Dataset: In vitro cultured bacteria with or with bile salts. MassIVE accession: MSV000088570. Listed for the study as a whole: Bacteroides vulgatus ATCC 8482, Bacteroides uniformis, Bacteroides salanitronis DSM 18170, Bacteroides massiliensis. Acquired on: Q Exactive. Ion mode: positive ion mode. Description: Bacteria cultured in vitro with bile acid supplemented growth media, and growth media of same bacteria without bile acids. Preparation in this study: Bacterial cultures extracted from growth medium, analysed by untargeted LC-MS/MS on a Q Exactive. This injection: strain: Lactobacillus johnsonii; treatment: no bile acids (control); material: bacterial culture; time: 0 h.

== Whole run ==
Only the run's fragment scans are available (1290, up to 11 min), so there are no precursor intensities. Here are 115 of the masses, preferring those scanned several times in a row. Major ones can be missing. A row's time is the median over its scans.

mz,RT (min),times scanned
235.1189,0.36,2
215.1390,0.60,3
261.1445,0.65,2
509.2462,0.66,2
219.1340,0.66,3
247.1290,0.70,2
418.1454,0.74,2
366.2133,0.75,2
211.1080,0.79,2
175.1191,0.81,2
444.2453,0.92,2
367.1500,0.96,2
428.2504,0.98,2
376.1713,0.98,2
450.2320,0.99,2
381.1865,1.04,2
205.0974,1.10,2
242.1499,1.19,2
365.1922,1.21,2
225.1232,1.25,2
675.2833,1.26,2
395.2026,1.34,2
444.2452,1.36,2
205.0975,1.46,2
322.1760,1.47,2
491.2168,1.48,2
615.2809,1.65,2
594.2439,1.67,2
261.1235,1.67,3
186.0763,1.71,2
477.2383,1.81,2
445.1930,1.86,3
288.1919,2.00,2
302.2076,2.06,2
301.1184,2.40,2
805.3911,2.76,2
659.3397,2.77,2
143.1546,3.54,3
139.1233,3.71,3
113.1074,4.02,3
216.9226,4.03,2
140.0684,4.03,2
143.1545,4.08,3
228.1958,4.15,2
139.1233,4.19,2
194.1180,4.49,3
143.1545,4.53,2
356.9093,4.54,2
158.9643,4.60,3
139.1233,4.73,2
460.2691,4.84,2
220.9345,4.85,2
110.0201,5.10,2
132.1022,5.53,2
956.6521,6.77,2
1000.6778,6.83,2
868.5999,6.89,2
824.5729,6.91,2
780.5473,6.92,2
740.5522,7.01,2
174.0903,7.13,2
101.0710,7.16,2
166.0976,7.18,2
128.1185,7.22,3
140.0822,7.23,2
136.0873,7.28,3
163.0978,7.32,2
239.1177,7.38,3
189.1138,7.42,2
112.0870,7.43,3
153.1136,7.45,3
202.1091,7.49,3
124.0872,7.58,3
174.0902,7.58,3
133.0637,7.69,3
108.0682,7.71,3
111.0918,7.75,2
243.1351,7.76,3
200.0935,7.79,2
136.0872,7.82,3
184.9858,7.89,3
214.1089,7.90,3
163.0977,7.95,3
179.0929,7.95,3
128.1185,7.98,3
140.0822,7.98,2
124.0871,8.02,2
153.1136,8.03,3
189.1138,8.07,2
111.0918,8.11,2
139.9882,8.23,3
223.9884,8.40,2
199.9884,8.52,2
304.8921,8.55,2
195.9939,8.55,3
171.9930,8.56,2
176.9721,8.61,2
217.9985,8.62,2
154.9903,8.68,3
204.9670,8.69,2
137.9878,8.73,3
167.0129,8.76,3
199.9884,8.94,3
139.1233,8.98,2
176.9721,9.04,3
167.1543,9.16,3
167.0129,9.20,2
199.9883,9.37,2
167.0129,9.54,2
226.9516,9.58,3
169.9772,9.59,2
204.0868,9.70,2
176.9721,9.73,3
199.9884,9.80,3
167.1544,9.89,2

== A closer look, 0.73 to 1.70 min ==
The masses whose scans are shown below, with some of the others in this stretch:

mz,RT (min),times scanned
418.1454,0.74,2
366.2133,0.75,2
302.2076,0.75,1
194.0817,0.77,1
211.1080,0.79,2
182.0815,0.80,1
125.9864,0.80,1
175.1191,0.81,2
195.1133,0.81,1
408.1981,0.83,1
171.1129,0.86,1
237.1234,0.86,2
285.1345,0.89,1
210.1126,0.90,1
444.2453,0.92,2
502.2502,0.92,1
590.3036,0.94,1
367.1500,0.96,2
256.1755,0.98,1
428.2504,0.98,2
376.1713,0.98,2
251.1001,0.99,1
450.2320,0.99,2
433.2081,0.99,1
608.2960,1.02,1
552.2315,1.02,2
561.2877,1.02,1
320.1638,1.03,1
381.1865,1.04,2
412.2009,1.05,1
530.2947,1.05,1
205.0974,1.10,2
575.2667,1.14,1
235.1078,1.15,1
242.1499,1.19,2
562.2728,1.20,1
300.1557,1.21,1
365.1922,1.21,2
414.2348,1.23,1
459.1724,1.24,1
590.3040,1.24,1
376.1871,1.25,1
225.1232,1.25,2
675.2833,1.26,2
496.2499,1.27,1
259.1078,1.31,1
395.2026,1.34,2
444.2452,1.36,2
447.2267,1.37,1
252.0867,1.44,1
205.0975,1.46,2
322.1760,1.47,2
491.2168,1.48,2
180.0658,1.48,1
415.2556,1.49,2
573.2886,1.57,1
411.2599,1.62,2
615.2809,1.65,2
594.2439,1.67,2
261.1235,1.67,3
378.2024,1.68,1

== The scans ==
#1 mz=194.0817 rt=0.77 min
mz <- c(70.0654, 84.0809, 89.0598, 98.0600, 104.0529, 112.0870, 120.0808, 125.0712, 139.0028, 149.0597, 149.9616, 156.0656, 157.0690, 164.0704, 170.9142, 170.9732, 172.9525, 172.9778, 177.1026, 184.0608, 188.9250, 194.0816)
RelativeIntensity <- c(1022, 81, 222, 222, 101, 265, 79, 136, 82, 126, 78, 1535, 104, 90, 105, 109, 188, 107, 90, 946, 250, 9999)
Low-mass fragments fit 125.0712 C6H9N2O+, 112.0870 C5H10N3+, 98.0600 C5H8NO+, 84.0809 C5H10N+, 70.0654 C4H8N+. No confident formula. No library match.

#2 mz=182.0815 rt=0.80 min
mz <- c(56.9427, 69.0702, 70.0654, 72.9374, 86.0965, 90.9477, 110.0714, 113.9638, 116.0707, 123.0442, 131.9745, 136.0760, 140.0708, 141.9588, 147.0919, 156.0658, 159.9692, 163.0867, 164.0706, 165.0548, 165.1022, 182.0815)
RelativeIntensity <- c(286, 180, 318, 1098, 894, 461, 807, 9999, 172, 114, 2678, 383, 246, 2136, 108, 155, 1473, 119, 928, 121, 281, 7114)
Composition C9H12NO3+; not identified further. Much of the strong signal is not assigned to this ion.

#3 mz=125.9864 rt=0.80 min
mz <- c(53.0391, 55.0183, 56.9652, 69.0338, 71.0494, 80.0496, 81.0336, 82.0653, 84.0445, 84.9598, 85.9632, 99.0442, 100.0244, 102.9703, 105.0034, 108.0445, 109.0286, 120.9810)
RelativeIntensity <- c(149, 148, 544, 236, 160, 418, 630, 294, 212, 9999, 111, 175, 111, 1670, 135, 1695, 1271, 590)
Probably not a sample metabolite as such: calcium adduct ion, CaC3H4NO2+.

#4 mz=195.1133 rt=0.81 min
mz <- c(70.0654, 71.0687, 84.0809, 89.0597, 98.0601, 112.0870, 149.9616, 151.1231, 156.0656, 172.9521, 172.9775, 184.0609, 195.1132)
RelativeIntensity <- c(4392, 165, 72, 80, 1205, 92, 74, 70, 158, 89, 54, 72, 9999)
Assigned ions: 98.0601 C5H8NO+, 70.0654 C4H8N+. [M+H]+ of C10H14N2O2; a weak lead is O=C1C2CCCN2C(=O)C2CCCN12 or something close to it.

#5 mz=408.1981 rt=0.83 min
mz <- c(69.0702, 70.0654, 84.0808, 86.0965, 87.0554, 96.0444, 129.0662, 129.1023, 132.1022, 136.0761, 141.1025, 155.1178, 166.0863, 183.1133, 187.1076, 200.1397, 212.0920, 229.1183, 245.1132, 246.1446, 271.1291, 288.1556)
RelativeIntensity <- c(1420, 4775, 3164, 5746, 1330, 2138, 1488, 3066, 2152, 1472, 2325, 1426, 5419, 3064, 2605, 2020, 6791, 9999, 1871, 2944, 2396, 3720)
Losses from the precursor: C6H10O5 to 246.1446. Assigned product ions: 229.1183 C10H17N2O4+, 212.0920 C10H14NO4+. Ion C16H30N3O9+, likely [M+H]+ of C16H29N3O9; structure open.

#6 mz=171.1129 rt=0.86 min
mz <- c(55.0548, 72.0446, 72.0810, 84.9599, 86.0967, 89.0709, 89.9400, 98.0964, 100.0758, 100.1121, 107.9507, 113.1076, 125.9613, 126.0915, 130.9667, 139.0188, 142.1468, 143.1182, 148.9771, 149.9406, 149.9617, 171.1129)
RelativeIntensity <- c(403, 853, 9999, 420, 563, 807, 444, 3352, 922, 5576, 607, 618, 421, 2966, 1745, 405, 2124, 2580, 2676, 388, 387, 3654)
Losses from the precursor: CO to 143.1182, CH3NO to 126.0915. Fragment formulas: 100.1121 C6H14N+, 72.0810 C4H10N+. Ion C8H15N2O2+, likely [M+H]+ of C8H14N2O2; structure open. Likely class: Carboxylic acids and derivatives.
Possible structures for C8H14N2O2 [M+H]+ (probability):
  2-methyl-5-propan-2-yl-2,5-dihydropyrazine-3,6-diol, CC1N=C(O)C(C(C)C)N=C1O (41%)
  3-methyl-6-propylpiperazine-2,5-dione, CCCC1NC(=O)C(C)NC1=O (7%)
  2-(2-hydroxyethyl)-4-propyl-1,4-dihydroimidazol-5-one, CCCC1N=C(CCO)NC1=O (3%)
  not listed (49%)

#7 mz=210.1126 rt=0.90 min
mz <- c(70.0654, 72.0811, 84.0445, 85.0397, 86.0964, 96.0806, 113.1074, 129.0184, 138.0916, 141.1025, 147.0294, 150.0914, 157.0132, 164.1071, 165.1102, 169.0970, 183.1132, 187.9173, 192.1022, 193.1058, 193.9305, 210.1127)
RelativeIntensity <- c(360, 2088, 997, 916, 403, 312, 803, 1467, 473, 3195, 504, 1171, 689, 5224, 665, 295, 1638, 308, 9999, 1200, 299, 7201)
Losses from the precursor: H2O to 192.1022, CH2O2 to 164.1071, C2H4O2 to 150.0914. Fragment formulas: 192.1022 C11H14NO2+, 164.1071 C10H14NO+. Ion C11H16NO3+, likely [M+H]+ of C11H15NO3; structure open.

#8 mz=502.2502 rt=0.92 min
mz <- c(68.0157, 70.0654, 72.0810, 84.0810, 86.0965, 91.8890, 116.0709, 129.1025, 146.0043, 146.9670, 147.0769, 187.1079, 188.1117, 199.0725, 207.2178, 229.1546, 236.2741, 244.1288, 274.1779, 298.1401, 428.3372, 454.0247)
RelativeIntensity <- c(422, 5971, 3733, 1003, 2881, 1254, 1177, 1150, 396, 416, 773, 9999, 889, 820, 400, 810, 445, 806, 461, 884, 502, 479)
Assigned product ions: 187.1079 C8H15N2O3+, 72.0810 C4H10N+, 70.0654 C4H8N+. Ion formula probably C21H36N5O9+.

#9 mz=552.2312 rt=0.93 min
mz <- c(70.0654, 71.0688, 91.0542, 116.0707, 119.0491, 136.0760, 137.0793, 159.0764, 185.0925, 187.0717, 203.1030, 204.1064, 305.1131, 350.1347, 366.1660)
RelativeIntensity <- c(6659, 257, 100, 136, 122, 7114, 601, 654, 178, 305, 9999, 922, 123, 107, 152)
Assigned product ions: 203.1030 C8H15N2O4+, 159.0764 C6H11N2O3+, 136.0760 C8H10NO+, 70.0654 C4H8N+. [M+H]+ of C24H33N5O10; a weak lead is CC(NC(=O)C(N)CC(=O)O)C(=O)NC(Cc1ccc(O)cc1)C(=O)N1CCCC1C(=O)NC(CO)C(=O)O or something close to it. Likely class: Polypeptides.
Possible structures for C24H33N5O10 [M+H]+ (probability):
  CC(NC(=O)C(N)CC(=O)O)C(=O)NC(Cc1ccc(O)cc1)C(=O)N1CCCC1C(=O)NC(CO)C(=O)O (24%)
  NCC(=O)NC(CCC(=O)O)C(=O)NC(Cc1ccc(O)cc1)C(=O)N1CCCC1C(=O)NC(CO)C(=O)O (in silico) (3%)
  not listed (73%)

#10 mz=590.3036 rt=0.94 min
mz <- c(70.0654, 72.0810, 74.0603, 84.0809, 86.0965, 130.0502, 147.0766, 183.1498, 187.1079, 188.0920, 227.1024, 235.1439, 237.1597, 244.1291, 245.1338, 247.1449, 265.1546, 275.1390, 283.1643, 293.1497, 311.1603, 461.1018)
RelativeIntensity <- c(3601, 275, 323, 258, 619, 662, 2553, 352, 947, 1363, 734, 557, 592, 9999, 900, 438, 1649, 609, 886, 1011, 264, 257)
Peaks explained: 265.1546 C14H21N2O3+, 244.1291 C10H18N3O4+, 147.0766 C5H11N2O3+, 70.0654 C4H8N+. Ion formula probably C25H44N5O11+.

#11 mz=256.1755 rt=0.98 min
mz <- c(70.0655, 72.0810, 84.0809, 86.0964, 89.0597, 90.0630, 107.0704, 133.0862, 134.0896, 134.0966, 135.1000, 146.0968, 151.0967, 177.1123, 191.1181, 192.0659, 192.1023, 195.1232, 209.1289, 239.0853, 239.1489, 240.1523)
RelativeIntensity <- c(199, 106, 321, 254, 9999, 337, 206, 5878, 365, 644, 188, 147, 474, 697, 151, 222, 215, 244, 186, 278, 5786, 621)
Losses from the precursor: NH3 to 239.1489. Fragments: 239.1489 C10H23O6+, 177.1123 C8H17O4+, 151.0967 C6H15O4+, 133.0862 C6H13O3+, 89.0597 C4H9O2+. [M+NH4]+ of C10H22O6, probably pentaethylene glycol, OCCOCCOCCOCCOCCO. Likely class: Organooxygen compounds.
Possible structures for C10H22O6 [M+NH4]+ (probability):
  pentaethylene glycol, OCCOCCOCCOCCOCCO (90%)
  not listed (10%)

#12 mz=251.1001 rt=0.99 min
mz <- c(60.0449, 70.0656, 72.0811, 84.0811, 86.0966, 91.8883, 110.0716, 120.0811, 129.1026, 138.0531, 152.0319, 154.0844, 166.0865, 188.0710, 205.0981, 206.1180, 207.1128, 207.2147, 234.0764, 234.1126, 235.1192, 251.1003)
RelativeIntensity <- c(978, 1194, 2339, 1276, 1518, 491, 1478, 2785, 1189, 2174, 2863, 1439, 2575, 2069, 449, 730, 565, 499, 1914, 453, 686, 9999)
Ion C10H16N2NaO4+, likely [M+Na]+ of C10H16N2O4; structure open. Likely class: Carboxylic acids and derivatives. This scan alone may not settle the call.

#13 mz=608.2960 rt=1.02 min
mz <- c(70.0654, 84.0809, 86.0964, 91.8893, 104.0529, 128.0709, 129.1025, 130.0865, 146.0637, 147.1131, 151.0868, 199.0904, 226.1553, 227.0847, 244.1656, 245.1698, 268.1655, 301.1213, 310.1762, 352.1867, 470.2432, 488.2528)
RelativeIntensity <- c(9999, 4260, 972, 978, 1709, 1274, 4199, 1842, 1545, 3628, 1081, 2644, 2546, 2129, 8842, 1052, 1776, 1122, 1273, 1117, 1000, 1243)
Fragment formulas: 244.1656 C11H22N3O3+, 84.0809 C5H10N+, 70.0654 C4H8N+. Ion C25H46N5O10S+, likely [M+H]+ of C25H45N5O10S; structure open.
Possible structures for C25H45N5O10S [M+H]+ (probability):
  CSCCC(NCC(=O)C(O)C(O)C(O)CO)C(=O)NC(C)C(=O)N1CCCC1C(=O)NC(CCCCN)C(=O)O (in silico) (10%)
  not listed (90%)

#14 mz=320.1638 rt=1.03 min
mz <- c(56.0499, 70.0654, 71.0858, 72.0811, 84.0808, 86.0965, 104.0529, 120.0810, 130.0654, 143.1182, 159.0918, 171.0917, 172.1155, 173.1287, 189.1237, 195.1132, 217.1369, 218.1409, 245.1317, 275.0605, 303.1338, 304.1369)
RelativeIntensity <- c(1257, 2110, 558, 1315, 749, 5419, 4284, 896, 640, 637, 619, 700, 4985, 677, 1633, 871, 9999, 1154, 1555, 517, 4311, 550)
Losses from the precursor: C2H5NO2 to 245.1317. Fragment formulas: 217.1369 C10H21N2OS+, 86.0965 C5H12N+. [M+H]+ of C13H25N3O4S; a weak lead is Met-Leu-Gly, CSCCC(N)C(=O)NC(CC(C)C)C(=O)NCC(=O)O or something close to it. Likely class: Carboxylic acids and derivatives.
Possible structures for C13H25N3O4S [M+H]+ (probability):
  Met-Leu-Gly, CSCCC(N)C(=O)NC(CC(C)C)C(=O)NCC(=O)O (18%)
  Met-Ile-Gly, CCC(C)C(NC(=O)C(N)CCSC)C(=O)NCC(=O)O (11%)
  not listed (71%)

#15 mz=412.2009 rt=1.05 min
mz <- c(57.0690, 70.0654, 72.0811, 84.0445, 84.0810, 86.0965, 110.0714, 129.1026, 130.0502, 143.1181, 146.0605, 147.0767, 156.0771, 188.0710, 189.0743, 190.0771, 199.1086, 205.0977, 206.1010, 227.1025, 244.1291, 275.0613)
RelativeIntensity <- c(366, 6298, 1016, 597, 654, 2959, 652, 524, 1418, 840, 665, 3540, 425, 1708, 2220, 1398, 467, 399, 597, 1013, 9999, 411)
Low-mass fragments fit 147.0767 C5H11N2O3+, 130.0502 C5H8NO3+, 86.0965 C5H12N+, 72.0811 C4H10N+, 70.0654 C4H8N+. Ranked ion formulas (unconfirmed): C18H30N5O4S+, score 0.11. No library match.

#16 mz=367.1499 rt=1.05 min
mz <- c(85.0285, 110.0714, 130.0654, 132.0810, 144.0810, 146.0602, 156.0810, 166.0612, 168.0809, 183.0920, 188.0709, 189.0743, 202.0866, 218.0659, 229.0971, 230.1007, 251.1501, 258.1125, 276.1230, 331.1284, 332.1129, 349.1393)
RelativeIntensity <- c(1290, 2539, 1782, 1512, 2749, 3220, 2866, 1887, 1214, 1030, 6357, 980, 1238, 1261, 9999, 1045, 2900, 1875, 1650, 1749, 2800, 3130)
Losses from the precursor: H2O to 349.1393, H2O + NH3 to 332.1129, 2 H2O to 331.1284. [M+H]+ of C17H22N2O7; best candidate, uncertain: 1-beta-D-Glucopyranosyl-L-tryptophan, NC(Cc1cn(C2OC(CO)C(O)C(O)C2O)c2ccccc12)C(=O)O.
Possible structures for C17H22N2O7 [M+H]+ (probability):
  1-beta-D-Glucopyranosyl-L-tryptophan, NC(Cc1cn(C2OC(CO)C(O)C(O)C2O)c2ccccc12)C(=O)O (67%)
  Tryptophan 2-C-mannoside, NC(Cc1c(C2OC(CO)C(O)C(O)C2O)[nH]c2ccccc12)C(=O)O (9%)
  not listed (24%)

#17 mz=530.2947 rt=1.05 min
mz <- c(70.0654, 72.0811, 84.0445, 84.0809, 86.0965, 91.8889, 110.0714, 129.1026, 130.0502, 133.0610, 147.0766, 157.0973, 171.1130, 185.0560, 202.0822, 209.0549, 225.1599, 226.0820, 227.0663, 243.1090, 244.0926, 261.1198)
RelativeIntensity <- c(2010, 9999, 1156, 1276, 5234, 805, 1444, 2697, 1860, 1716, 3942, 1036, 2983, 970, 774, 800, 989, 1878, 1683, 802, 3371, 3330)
Assigned ions: 261.1198 C9H17N4O5+, 244.0926 C9H14N3O5+, 171.1130 C8H15N2O2+, 147.0766 C5H11N2O3+, 86.0965 C5H12N+, 72.0811 C4H10N+. [M+H]+ of C22H39N7O8; a weak lead is CCC(C)C(N)C(=O)NCC(=O)NC(C(=O)NC(CC(N)=O)C(=O)NC(CCC(N)=O)C(=O)O)C(C)C or something close to it. Likely class: Polypeptides.
Possible structures for C22H39N7O8 [M+H]+ (probability):
  CCC(C)C(N)C(=O)NCC(=O)NC(C(=O)NC(CC(N)=O)C(=O)NC(CCC(N)=O)C(=O)O)C(C)C (31%)
  not listed (69%)

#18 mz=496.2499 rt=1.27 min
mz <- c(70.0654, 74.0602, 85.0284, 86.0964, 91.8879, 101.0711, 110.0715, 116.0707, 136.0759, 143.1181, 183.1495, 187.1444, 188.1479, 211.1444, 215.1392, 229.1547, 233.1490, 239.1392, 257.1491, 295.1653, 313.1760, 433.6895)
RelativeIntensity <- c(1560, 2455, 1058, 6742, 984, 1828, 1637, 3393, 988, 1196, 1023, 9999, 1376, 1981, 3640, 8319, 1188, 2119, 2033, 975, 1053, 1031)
Assigned product ions: 229.1547 C11H21N2O3+, 187.1444 C9H19N2O2+. Ion C20H38N3O11+, likely [M+H]+ of C20H37N3O11; structure open.

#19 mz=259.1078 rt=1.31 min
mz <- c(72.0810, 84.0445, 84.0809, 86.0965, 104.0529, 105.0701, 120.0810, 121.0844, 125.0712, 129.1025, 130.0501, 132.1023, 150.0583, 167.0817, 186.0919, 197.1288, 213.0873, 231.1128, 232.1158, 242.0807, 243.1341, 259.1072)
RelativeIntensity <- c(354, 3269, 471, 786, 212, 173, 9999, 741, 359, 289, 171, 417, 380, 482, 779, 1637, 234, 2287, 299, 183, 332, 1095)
Fragments: 120.0810 C8H10N+, 84.0445 C4H6NO+. Composition C14H15N2O3+; not identified further. Likely class: Carboxylic acids and derivatives.

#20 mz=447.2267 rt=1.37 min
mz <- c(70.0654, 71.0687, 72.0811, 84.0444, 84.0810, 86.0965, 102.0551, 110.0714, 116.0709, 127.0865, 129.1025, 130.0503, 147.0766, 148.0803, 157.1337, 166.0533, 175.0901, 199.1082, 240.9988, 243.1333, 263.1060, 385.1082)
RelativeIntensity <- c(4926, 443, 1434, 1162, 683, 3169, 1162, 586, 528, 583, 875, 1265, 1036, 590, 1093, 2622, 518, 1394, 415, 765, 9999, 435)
Assigned product ions: 263.1060 C10H19N2O4S+, 70.0654 C4H8N+. Ion C19H35N4O6S+, likely [M+H]+ of C19H34N4O6S; structure open.

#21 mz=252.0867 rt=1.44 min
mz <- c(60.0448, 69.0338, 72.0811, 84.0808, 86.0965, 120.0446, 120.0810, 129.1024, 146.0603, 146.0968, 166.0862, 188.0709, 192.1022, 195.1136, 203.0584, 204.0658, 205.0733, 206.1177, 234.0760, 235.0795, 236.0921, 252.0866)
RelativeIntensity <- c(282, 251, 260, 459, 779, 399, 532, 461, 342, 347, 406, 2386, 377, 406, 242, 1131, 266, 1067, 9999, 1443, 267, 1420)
Fragment formulas: 234.0760 C12H12NO4+, 204.0658 C11H10NO3+, 188.0709 C11H10NO2+. Ion C12H14NO5+, likely [M+H]+ of C12H13NO5; structure open.
Possible structures for C12H13NO5 [M+H]+ (probability):
  2,3-bis(hydroxymethyl)-5-methoxy-1-methylindole-4,7-dione, COC1=CC(=O)c2c(c(CO)c(CO)n2C)C1=O (10%)
  2-(1,3-benzoxazol-2-yl)-5-(hydroxymethyl)oxolane-3,4-diol, OCC1OC(c2nc3ccccc3o2)C(O)C1O (4%)
  not listed (86%)

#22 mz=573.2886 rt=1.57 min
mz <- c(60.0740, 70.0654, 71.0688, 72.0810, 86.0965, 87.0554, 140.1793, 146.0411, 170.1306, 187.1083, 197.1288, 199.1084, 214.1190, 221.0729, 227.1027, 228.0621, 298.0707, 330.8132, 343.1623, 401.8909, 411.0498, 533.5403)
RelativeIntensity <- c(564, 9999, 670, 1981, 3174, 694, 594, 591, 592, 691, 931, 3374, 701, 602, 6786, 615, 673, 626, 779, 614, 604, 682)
Fragments: 227.1027 C10H15N2O4+, 199.1084 C9H15N2O3+, 70.0654 C4H8N+. Ion C24H41N6O10+, likely [M+H]+ of C24H40N6O10; structure open.
Possible structures for C24H40N6O10 [M+H]+ (probability):
  CC(C)CC(NC(=O)C(CCC(=O)O)NC(=O)C1CCCN1)C(=O)NC(CC(N)=O)C(=O)NC(C(=O)O)C(C)O (in silico) (9%)
  CCC(C)C(NC(=O)C(CCC(=O)O)NC(=O)C1CCCN1)C(=O)NC(CC(N)=O)C(=O)NC(C(=O)O)C(C)O (in silico) (3%)
  not listed (88%)

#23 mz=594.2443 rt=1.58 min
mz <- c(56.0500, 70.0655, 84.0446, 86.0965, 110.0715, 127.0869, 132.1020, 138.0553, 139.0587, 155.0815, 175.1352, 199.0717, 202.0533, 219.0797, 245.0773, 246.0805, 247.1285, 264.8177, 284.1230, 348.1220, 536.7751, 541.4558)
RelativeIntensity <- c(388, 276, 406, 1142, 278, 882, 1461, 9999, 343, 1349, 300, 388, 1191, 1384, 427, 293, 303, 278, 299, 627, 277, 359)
Assigned ions: 202.0533 C8H12NO3S+, 155.0815 C7H11N2O2+, 138.0553 C7H8NO2+, 132.1020 C6H14NO2+, 127.0869 C6H11N2O+, 86.0965 C5H12N+. Ion C23H40N5O11S+, likely [M+H]+ of C23H39N5O11S; structure open.

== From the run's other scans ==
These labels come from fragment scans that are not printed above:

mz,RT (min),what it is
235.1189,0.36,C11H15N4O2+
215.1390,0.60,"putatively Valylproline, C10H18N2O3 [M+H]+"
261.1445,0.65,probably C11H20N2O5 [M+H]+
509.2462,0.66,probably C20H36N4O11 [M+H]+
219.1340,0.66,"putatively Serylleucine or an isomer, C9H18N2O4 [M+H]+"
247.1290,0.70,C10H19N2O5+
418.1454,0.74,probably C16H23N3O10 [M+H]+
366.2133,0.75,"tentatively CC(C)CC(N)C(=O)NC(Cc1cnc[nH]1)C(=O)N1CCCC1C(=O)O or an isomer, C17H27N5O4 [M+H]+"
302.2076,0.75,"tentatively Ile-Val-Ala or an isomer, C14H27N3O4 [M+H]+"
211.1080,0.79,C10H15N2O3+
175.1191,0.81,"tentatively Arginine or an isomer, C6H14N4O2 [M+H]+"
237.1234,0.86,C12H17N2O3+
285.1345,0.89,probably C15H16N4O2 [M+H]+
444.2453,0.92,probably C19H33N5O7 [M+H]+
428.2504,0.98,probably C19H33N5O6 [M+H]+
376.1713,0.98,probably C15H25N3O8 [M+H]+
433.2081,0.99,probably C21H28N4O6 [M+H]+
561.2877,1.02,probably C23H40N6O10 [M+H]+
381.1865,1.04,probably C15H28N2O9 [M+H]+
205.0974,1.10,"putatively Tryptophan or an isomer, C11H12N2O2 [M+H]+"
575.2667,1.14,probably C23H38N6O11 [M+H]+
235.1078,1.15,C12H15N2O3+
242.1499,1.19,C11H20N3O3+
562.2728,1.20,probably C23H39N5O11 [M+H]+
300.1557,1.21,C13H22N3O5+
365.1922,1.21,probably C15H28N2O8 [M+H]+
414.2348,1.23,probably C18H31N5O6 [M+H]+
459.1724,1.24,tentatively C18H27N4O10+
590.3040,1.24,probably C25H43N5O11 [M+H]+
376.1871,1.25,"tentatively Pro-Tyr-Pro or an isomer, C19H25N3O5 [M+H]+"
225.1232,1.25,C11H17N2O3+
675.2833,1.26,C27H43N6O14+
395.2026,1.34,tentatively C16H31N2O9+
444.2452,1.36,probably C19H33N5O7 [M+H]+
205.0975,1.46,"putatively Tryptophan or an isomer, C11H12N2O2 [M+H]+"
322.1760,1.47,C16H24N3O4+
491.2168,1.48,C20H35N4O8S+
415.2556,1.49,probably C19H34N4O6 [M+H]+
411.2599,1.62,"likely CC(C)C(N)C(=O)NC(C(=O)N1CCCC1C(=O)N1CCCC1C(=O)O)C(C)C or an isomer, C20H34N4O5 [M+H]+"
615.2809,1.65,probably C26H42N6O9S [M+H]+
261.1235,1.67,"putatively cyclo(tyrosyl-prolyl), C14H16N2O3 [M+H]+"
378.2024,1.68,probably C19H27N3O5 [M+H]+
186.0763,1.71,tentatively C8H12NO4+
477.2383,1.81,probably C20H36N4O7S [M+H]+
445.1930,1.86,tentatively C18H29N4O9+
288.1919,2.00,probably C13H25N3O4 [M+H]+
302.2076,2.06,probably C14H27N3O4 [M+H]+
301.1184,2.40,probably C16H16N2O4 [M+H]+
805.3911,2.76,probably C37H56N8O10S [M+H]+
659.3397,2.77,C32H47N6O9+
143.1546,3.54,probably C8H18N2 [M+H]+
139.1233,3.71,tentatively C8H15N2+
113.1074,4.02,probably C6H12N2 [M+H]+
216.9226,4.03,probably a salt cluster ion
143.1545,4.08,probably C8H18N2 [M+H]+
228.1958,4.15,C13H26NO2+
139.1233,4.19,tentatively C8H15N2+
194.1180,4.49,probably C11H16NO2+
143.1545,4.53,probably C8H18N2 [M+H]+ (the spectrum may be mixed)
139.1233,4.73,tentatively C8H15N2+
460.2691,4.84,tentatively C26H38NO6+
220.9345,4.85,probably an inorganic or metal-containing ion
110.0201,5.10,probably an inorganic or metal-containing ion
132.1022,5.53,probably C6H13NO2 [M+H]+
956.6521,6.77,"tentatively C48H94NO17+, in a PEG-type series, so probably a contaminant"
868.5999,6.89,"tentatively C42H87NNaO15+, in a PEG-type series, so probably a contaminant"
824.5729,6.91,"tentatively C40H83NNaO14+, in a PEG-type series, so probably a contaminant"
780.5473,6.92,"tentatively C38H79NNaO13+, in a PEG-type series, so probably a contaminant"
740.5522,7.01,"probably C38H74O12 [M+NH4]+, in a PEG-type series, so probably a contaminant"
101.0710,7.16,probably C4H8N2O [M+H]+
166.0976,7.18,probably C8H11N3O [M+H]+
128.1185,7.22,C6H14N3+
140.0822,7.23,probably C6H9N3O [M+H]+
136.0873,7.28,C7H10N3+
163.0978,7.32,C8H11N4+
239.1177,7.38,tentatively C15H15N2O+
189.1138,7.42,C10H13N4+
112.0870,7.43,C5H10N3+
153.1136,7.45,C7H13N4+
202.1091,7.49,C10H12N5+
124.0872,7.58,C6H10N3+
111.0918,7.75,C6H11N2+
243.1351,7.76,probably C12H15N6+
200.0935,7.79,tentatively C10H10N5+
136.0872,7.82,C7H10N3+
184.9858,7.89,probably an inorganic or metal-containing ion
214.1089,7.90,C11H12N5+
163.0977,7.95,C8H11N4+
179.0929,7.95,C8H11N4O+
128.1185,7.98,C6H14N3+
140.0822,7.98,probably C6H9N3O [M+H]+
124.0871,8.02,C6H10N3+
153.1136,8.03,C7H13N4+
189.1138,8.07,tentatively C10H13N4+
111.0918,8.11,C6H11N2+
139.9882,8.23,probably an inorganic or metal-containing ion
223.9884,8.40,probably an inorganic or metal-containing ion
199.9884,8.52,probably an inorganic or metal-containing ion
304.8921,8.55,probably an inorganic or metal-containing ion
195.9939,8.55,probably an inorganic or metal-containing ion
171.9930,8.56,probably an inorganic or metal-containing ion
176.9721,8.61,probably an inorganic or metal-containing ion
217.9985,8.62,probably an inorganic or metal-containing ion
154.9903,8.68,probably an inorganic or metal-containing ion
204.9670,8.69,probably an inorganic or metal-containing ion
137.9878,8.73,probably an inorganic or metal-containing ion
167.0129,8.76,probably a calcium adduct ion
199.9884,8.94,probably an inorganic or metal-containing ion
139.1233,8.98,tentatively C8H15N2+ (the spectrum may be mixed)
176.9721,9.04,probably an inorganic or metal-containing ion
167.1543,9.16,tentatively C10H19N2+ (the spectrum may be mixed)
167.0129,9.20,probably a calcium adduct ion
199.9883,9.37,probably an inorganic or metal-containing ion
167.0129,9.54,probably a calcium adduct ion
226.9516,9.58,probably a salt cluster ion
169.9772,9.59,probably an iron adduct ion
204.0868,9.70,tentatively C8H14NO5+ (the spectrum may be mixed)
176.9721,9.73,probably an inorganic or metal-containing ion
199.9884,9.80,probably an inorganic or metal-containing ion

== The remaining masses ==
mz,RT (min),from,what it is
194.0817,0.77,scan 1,not assigned
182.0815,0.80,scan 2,probably C9H12NO3+ (the spectrum may be mixed)
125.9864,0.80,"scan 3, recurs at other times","probably a calcium adduct ion (perhaps background, or a peak's tail)"
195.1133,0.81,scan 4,"tentatively O=C1C2CCCN2C(=O)C2CCCN12 or an isomer, C10H14N2O2 [M+H]+"
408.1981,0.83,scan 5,probably C16H29N3O9 [M+H]+
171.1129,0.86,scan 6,probably C8H14N2O2 [M+H]+
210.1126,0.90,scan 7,probably C11H15NO3 [M+H]+
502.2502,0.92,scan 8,tentatively C21H36N5O9+
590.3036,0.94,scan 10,tentatively C25H44N5O11+
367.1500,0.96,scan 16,"tentatively 1-beta-D-Glucopyranosyl-L-tryptophan, C17H22N2O7 [M+H]+"
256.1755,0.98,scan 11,"likely pentaethylene glycol, C10H22O6 [M+NH4]+, usually a lab contaminant"
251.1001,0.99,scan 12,probably C10H16N2O4 [M+Na]+
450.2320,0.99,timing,probably [M+Na]+ of the molecule that gives 428.2504 (C19H33N5O6)
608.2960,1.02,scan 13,probably C25H45N5O10S [M+H]+
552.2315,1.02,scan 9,"tentatively CC(NC(=O)C(N)CC(=O)O)C(=O)NC(Cc1ccc(O)cc1)C(=O)N1CCCC1C(=O)NC(CO)C(=O)O or an isomer, C24H33N5O10 [M+H]+"
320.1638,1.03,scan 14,"tentatively Met-Leu-Gly or an isomer, C13H25N3O4S [M+H]+"
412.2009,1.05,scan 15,not assigned
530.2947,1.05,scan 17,"tentatively CCC(C)C(N)C(=O)NCC(=O)NC(C(=O)NC(CC(N)=O)C(=O)NC(CCC(N)=O)C(=O)O)C(C)C or an isomer, C22H39N7O8 [M+H]+"
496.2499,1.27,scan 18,probably C20H37N3O11 [M+H]+
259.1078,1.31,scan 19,C14H15N2O3+
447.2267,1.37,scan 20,probably C19H34N4O6S [M+H]+
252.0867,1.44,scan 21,probably C12H13NO5 [M+H]+
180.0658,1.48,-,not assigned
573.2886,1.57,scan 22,probably C24H40N6O10 [M+H]+
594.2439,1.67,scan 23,probably C23H39N5O11S [M+H]+
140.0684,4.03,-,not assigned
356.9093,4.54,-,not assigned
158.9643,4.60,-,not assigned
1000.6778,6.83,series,"probably a PEG-type polymer or detergent, one of a series 44.026 Da apart in neutral mass"
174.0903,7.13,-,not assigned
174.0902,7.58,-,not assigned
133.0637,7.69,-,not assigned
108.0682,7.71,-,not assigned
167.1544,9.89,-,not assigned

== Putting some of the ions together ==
- At 0.98 min, 2 masses probably come from one molecule, C19H33N5O6: 428.2504 [M+H]+ and 450.2320 [M+Na]+.